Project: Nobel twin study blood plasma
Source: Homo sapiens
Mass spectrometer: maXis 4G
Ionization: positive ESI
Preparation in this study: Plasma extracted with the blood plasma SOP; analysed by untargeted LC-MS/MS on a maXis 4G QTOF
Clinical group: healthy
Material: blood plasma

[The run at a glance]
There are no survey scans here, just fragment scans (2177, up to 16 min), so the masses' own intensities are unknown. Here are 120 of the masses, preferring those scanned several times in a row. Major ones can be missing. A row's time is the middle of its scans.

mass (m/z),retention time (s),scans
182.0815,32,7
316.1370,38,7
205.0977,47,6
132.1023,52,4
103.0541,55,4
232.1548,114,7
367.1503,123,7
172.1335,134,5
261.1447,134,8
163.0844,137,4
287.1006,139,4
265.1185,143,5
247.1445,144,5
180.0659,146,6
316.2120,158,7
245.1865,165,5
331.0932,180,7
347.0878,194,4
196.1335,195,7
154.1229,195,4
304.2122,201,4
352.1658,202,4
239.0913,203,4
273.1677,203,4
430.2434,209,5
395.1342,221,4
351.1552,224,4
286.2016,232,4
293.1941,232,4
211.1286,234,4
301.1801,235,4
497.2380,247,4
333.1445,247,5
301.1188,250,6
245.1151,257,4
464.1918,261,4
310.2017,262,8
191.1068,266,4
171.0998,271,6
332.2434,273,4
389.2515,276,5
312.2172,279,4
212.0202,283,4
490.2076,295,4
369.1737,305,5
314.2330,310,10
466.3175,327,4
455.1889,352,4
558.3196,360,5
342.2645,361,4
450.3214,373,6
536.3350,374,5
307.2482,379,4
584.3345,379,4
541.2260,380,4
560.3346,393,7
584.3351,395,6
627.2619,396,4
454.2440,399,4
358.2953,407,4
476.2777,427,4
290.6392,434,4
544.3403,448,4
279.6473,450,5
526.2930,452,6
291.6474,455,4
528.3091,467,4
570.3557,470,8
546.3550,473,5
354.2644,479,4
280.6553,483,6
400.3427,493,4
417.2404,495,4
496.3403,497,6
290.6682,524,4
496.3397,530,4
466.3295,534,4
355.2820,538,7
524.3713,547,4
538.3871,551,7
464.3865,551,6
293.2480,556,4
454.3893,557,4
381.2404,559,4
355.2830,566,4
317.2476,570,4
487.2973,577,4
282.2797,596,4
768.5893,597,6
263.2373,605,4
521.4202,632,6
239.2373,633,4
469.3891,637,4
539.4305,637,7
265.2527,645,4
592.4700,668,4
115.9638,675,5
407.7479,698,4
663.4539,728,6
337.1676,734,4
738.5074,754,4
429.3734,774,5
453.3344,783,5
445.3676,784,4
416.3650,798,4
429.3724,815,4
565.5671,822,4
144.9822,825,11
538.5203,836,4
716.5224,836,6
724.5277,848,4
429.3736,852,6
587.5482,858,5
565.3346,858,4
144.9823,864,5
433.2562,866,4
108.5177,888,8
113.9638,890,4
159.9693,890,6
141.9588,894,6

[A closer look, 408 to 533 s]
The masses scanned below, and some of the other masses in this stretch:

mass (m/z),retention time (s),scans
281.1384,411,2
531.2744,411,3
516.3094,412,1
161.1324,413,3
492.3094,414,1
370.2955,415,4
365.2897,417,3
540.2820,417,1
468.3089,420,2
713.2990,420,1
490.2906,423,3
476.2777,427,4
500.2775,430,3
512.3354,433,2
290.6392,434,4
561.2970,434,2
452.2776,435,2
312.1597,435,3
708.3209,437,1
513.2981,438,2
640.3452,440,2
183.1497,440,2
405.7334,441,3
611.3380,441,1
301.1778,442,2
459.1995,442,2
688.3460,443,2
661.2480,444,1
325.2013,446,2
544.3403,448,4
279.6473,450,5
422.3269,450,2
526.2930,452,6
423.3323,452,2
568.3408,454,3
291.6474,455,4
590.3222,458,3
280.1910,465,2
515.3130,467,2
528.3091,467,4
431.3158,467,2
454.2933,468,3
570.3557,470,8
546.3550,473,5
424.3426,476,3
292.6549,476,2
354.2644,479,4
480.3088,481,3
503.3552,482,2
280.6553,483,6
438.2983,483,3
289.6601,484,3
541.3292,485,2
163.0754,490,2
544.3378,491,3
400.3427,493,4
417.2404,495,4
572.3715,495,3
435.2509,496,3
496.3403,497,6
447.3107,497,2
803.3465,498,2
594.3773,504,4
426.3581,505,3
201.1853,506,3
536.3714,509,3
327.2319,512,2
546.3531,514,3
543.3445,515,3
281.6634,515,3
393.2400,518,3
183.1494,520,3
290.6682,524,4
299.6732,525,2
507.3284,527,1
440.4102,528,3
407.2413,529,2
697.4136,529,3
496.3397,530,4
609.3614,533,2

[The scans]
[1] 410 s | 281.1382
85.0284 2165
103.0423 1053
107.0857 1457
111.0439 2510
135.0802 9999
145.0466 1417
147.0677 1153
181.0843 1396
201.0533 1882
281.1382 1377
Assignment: Composition C15H21O5+; not identified further. Confidence 0.96.
Assigned peaks:
  m/z 281.1382 C15H21O5+ precursor
  m/z 135.0802 C9H11O+
  m/z 111.0439 C6H7O2+
  m/z 107.0857 C8H11+
  m/z 85.0284 C4H5O2+

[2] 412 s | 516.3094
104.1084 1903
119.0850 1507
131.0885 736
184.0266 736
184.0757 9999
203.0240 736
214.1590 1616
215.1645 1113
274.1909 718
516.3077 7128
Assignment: Probably LPC 18:4, C26H46NO7P, as [M+H]+. Confidence 0.74.
Assigned peaks:
  m/z 516.3077 C26H47NO7P+ precursor
  m/z 215.1645 C12H23O3+
  m/z 214.1590 C15H20N+
  m/z 184.0757 C12H10NO+
  m/z 119.0850 C9H11+

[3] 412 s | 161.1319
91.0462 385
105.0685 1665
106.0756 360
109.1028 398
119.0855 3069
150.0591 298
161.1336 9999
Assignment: Composition C12H17+; not identified further. This scan alone may not settle the call. Confidence 0.92.
Assigned peaks:
  m/z 161.1336 C12H17+ precursor
  m/z 119.0855 C9H11+
Candidates, with the chance of each:
  1-[4-(2-methylpropyl)phenyl]ethan-1-ol, CC(C)Cc1ccc(C(C)O)cc1 as [M+H-H2O]+ (0.30)
  1-ethenyl-4-(2-methylpropyl)benzene, C=Cc1ccc(CC(C)C)cc1 as [M+H]+ (0.03)
  none of these (0.67)

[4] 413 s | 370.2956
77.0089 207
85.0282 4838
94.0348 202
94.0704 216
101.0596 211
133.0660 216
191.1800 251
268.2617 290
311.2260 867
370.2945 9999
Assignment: Composition C21H40NO4+; not identified further. This scan alone may not settle the call. Confidence 0.97.
Assigned peaks:
  m/z 370.2945 C21H40NO4+ precursor
  m/z 191.1800 C14H23+
  m/z 101.0596 C5H9O2+
  m/z 85.0282 C4H5O2+

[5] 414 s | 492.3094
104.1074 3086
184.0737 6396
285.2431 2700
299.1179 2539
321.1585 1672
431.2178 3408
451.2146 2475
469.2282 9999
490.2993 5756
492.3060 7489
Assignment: LPC 16:2, C24H46NO7P, [M+H]+; lysophosphatidylcholine by its class-specific fragments.
Assigned peaks:
  m/z 285.2431 C17H33O3+
  m/z 184.0737 C5H15NO4P+
  m/z 104.1074 C5H14NO+

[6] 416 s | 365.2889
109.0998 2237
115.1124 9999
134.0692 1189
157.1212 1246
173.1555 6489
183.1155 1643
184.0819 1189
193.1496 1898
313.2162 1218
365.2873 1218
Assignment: Tentative composition C19H41O6+. This scan alone may not settle the call.

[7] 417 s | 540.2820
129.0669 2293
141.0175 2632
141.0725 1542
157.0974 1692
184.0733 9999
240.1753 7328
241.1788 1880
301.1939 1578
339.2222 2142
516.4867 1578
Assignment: Low-mass fragments fit 157.0974 C7H13N2O2+.

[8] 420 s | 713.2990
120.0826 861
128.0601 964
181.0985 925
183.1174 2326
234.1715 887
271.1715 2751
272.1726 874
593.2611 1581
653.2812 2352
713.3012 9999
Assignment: No confident match or formula.

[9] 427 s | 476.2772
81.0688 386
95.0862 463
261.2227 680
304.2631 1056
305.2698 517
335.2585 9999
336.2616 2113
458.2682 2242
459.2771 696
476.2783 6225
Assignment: Level 3: LPE 18:3 | C23H42NO7P | [M+H]+.
Assigned peaks:
  m/z 476.2783 C23H43NO7P+ precursor
  m/z 458.2682 C23H41NO6P+
  m/z 335.2585 C21H35O3+
  m/z 305.2698 C17H37O4+
  m/z 304.2631 C20H34NO+
  m/z 95.0862 C7H11+

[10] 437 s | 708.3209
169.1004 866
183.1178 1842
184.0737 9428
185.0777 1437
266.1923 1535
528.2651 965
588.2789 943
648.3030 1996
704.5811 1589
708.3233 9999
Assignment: Unknown.

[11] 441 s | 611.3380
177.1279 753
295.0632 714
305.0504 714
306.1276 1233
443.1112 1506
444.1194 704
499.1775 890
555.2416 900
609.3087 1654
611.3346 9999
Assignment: No confident match or formula.

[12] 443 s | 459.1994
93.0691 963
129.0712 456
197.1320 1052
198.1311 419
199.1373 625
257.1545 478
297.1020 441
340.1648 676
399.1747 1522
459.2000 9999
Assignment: Tentative composition C23H32NaO8+. This scan alone may not settle the call.

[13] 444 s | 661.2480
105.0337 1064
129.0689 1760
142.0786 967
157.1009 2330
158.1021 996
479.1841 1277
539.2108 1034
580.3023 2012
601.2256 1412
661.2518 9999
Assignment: Precursor loses C2H4O2 to 601.2256. Low-mass fragments fit 157.1009 C12H13+.

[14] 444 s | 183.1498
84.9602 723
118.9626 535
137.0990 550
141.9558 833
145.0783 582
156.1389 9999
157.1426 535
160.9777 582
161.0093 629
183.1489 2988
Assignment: C10H19N2O+; most likely C10H18N2O as [M+H]+. No structure assigned. This scan alone may not settle the call. Confidence 0.85.
Assigned peaks:
  m/z 183.1489 C10H19N2O+ precursor
  m/z 156.1389 C9H18NO+

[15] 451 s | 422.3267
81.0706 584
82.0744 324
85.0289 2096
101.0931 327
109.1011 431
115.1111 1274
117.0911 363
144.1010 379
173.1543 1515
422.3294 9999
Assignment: Lipid: CAR 18:3 (C25H43NO4, [M+H]+).
Assigned peaks:
  m/z 422.3294 C25H44NO4+ precursor
  m/z 173.1543 C10H21O2+
  m/z 144.1010 C7H14NO2+
  m/z 117.0911 C6H13O2+
  m/z 115.1111 C7H15O+
  m/z 109.1011 C8H13+
  m/z 85.0289 C4H5O2+
  m/z 81.0706 C6H9+

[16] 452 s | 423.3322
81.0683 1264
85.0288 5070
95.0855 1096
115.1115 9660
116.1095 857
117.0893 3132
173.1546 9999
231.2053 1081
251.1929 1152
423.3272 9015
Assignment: Tentative composition C22H47O7+. Confidence 0.56.
Assigned peaks:
  m/z 423.3272 C22H47O7+ precursor
  m/z 173.1546 C10H21O2+
  m/z 115.1115 C7H15O+
  m/z 95.0855 C7H11+
  m/z 85.0288 C4H5O2+
Candidates for C22H46O7 [M+H]+, with the chance of each:
  CCCCOCC(C)OCC(C)OCC(C)OCC(C)OCC(C)OCC(C)O (0.39)
  CCCCOC(C)COC(C)COC(C)COC(C)COC(C)COC(C)CO (0.06)
  CC(C)COC(C)COC(C)COC(C)COC(C)COC(C)COC(C)CO (0.05)
  none of these (0.50)

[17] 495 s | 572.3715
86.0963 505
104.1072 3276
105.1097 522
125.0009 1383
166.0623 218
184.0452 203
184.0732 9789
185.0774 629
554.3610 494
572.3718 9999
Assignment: LPC 22:4, C30H54NO7P, [M+H]+; lysophosphatidylcholine by its class-specific fragments.
Assigned peaks:
  m/z 572.3718 C30H55NO7P+ precursor
  m/z 554.3610 C30H53NO6P+
  m/z 184.0732 C5H15NO4P+
  m/z 104.1072 C5H14NO+
  m/z 86.0963 C5H12N+

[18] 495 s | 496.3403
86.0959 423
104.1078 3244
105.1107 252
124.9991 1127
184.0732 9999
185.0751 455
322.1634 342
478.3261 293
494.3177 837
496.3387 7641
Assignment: lysophosphatidylcholine; LPC 16:0; C24H50NO7P; [M+H]+.
Assigned peaks:
  m/z 496.3387 C24H51NO7P+ precursor
  m/z 184.0732 C5H15NO4P+
  m/z 124.9991 C2H6O4P+
  m/z 104.1078 C5H14NO+
  m/z 86.0959 C5H12N+

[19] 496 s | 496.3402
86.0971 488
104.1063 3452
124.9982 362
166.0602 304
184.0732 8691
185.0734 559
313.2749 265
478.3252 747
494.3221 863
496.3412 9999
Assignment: LPC 16:0, C24H50NO7P, [M+H]+; lysophosphatidylcholine by its class-specific fragments.
Assigned peaks:
  m/z 496.3412 C24H51NO7P+ precursor
  m/z 184.0732 C5H15NO4P+
  m/z 104.1063 C5H14NO+
  m/z 86.0971 C5H12N+

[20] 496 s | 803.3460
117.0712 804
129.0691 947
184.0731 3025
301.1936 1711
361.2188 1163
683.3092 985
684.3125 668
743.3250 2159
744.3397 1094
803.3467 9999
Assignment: Precursor loses C2H4O2 to 743.3250.

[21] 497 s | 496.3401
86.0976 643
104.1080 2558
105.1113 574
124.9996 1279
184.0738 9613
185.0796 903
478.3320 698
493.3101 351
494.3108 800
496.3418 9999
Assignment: LPC 16:0, C24H50NO7P, [M+H]+; lysophosphatidylcholine by its class-specific fragments. The spectrum gives chain length, not branching or attachment site.
Assigned peaks:
  m/z 496.3418 C24H51NO7P+ precursor
  m/z 184.0738 C5H15NO4P+
  m/z 124.9996 C2H6O4P+
  m/z 104.1080 C5H14NO+

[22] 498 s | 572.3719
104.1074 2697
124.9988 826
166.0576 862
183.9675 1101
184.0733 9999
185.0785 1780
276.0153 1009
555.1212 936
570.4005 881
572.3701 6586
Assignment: Lipid: LPC 22:4 (C30H54NO7P, [M+H]+). The chain is known only by its carbons and double bonds.
Assigned peaks:
  m/z 572.3701 C30H55NO7P+ precursor
  m/z 184.0733 C5H15NO4P+
  m/z 104.1074 C5H14NO+

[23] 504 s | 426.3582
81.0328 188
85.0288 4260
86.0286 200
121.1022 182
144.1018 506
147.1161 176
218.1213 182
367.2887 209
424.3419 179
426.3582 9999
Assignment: Composition C25H48NO4+; not identified further. Confidence 0.99.
Assigned peaks:
  m/z 426.3582 C25H48NO4+ precursor
  m/z 147.1161 C11H15+
  m/z 144.1018 C7H14NO2+
  m/z 85.0288 C4H5O2+
  m/z 81.0328 C5H5O+

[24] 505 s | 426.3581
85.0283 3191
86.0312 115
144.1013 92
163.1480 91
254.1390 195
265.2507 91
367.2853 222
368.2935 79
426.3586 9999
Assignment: Lipid CAR 18:1 (C25H47NO4, [M+H]+), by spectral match.
Assigned peaks:
  m/z 426.3586 C25H48NO4+ precursor
  m/z 367.2853 C22H39O4+
  m/z 144.1013 C7H14NO2+
  m/z 85.0283 C4H5O2+

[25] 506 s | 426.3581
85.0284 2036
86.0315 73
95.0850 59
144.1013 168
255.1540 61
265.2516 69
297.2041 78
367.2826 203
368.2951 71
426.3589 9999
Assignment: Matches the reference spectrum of CAR 18:1: C25H47NO4, ion [M+H]+. Double-bond position and branching are not determined.
Assigned peaks:
  m/z 426.3589 C25H48NO4+ precursor
  m/z 265.2516 C18H33O+
  m/z 144.1013 C7H14NO2+
  m/z 95.0850 C7H11+
  m/z 85.0284 C4H5O2+

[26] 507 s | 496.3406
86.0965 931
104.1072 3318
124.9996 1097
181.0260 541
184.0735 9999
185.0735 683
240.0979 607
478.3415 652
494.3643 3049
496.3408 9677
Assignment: [M+H]+ of LPC 16:0, C24H50NO7P (rule-based lipid annotation).
Assigned peaks:
  m/z 496.3408 C24H51NO7P+ precursor
  m/z 184.0735 C5H15NO4P+
  m/z 181.0260 C5H10O5P+
  m/z 124.9996 C2H6O4P+
  m/z 104.1072 C5H14NO+
  m/z 86.0965 C5H12N+

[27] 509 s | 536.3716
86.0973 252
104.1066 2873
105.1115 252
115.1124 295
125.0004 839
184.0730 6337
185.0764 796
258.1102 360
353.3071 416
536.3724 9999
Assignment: lysophosphatidylcholine; LPC 19:1; C27H54NO7P; [M+H]+.
Assigned peaks:
  m/z 536.3724 C27H55NO7P+ precursor
  m/z 258.1102 C8H21NO6P+
  m/z 184.0730 C5H15NO4P+
  m/z 125.0004 C2H6O4P+
  m/z 115.1124 C7H15O+
  m/z 104.1066 C5H14NO+

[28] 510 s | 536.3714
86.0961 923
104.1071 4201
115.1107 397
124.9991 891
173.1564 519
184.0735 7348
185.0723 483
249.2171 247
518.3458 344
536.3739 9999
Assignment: LPC 19:1, C27H54NO7P, [M+H]+; lysophosphatidylcholine by its class-specific fragments. The chain is known only by its carbons and double bonds.
Assigned peaks:
  m/z 536.3739 C27H55NO7P+ precursor
  m/z 184.0735 C5H15NO4P+
  m/z 124.9991 C2H6O4P+
  m/z 104.1071 C5H14NO+
  m/z 86.0961 C5H12N+

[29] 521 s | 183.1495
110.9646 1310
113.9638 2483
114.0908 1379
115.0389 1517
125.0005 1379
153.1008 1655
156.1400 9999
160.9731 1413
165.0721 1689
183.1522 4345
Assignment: Composition C10H19N2O+; not identified further. This scan alone may not settle the call. Much of the strong signal is not assigned to this ion.

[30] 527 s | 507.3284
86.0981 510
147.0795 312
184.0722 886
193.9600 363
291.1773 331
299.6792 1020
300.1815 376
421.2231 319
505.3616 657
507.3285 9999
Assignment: No confident match or formula.

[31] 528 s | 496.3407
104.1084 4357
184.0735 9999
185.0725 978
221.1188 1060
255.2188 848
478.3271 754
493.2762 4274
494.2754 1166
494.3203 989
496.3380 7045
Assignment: Fragments are those of a lysophosphatidylcholine. Mass fits LPC 16:0, C24H50NO7P, as [M+H]+. The spectrum gives chain length, not branching or attachment site.
Assigned peaks:
  m/z 496.3380 C24H51NO7P+ precursor
  m/z 184.0735 C5H15NO4P+

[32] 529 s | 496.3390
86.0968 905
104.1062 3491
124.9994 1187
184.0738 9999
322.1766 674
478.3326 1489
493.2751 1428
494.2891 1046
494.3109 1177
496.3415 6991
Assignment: Level 3: LPC 16:0 | C24H50NO7P | [M+H]+.
Assigned peaks:
  m/z 496.3415 C24H51NO7P+ precursor
  m/z 184.0738 C5H15NO4P+
  m/z 124.9994 C2H6O4P+
  m/z 104.1062 C5H14NO+
  m/z 86.0968 C5H12N+

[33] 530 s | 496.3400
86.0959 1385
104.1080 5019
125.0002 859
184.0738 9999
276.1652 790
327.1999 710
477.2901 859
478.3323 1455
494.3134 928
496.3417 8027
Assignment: Fragments are those of a lysophosphatidylcholine. Mass fits LPC 16:0, C24H50NO7P, as [M+H]+.
Assigned peaks:
  m/z 496.3417 C24H51NO7P+ precursor
  m/z 184.0738 C5H15NO4P+
  m/z 125.0002 C2H6O4P+
  m/z 104.1080 C5H14NO+
  m/z 86.0959 C5H12N+

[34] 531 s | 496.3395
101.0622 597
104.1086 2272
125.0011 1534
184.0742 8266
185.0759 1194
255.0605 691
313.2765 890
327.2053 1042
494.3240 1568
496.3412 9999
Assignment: Composition C24H51NO7P+; not identified further. Confidence 1.00. Likely class: Glycerophospholipids.
Assigned peaks:
  m/z 496.3412 C24H51NO7P+ precursor
  m/z 313.2765 C22H35N+•
  m/z 184.0742 C5H15NO4P+

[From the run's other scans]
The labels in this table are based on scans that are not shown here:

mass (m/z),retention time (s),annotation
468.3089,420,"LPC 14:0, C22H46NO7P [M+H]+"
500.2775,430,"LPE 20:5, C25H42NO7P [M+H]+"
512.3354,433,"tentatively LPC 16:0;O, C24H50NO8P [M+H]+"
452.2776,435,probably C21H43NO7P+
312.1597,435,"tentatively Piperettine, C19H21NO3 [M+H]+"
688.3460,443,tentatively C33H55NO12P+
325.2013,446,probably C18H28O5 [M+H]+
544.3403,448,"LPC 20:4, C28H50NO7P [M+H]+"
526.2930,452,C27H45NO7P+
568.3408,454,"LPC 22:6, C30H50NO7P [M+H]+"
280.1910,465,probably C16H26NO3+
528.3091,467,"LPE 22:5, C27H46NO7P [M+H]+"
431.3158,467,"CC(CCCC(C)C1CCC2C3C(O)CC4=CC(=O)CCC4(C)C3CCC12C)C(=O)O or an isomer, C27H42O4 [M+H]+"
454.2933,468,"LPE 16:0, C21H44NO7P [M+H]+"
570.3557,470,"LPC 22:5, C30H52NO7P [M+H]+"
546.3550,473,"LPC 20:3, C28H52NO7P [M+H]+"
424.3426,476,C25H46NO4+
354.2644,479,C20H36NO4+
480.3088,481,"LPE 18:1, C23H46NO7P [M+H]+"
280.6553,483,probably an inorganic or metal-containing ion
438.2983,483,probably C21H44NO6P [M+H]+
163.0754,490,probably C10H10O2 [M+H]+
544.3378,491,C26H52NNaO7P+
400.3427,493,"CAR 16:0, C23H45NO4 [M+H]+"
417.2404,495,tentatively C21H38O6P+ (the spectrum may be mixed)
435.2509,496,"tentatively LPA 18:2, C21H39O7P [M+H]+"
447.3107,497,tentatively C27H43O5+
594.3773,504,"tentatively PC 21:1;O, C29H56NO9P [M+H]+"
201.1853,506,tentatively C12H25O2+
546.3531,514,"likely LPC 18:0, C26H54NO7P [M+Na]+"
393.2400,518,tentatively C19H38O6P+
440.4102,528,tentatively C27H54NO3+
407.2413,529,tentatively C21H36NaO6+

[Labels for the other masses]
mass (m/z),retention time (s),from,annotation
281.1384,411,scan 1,C15H21O5+
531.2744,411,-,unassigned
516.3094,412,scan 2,"likely LPC 18:4, C26H46NO7P [M+H]+"
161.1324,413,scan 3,probably C12H17+
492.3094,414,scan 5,"LPC 16:2, C24H46NO7P [M+H]+"
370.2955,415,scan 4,probably C21H40NO4+
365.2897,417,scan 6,tentatively C19H41O6+
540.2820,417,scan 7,unassigned
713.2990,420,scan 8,unassigned
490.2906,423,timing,probably [M+Na]+ of the molecule that gives 468.3089 (LPC 14:0)
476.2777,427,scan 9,"LPE 18:3, C23H42NO7P [M+H]+"
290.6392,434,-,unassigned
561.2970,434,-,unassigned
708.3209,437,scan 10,unassigned
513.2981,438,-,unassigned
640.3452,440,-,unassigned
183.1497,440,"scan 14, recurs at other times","probably C10H18N2O [M+H]+ (perhaps background, or a peak's tail)"
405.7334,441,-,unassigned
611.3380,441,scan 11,unassigned
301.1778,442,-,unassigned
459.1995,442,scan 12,tentatively C23H32NaO8+
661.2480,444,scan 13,unassigned
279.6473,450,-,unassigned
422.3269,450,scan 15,"CAR 18:3, C25H43NO4 [M+H]+"
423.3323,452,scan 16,tentatively C22H47O7+
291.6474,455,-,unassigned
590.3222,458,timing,probably [M+Na]+ of the molecule that gives 568.3408 (LPC 22:6)
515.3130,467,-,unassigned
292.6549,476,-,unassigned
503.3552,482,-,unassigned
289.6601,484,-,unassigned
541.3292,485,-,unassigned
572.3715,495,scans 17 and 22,"LPC 22:4, C30H54NO7P [M+H]+"
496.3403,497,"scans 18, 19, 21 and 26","LPC 16:0, C24H50NO7P [M+H]+"
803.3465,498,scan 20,unassigned
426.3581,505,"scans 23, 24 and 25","putatively CAR 18:1, C25H47NO4 [M+H]+"
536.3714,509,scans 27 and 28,"LPC 19:1, C27H54NO7P [M+H]+"
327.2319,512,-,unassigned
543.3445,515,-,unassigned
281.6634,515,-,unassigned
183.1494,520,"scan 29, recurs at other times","probably C10H19N2O+ (the spectrum may be mixed) (perhaps background, or a peak's tail)"
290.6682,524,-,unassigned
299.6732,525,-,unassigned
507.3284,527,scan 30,unassigned
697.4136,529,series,"likely an ethoxylated polymer, in a series with steps of C2H4O"
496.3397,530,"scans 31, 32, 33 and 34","LPC 16:0, C24H50NO7P [M+H]+"
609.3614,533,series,"likely an ethoxylated polymer, in a series with steps of C2H4O"

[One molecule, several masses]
- At 420 s, 2 masses probably come from one molecule, LPC 14:0 (C22H46NO7P): 468.3089 [M+H]+ and 490.2906 [M+Na]+.
- At 454 s, 2 masses probably come from one molecule, LPC 22:6 (C30H50NO7P): 568.3408 [M+H]+ and 590.3222 [M+Na]+.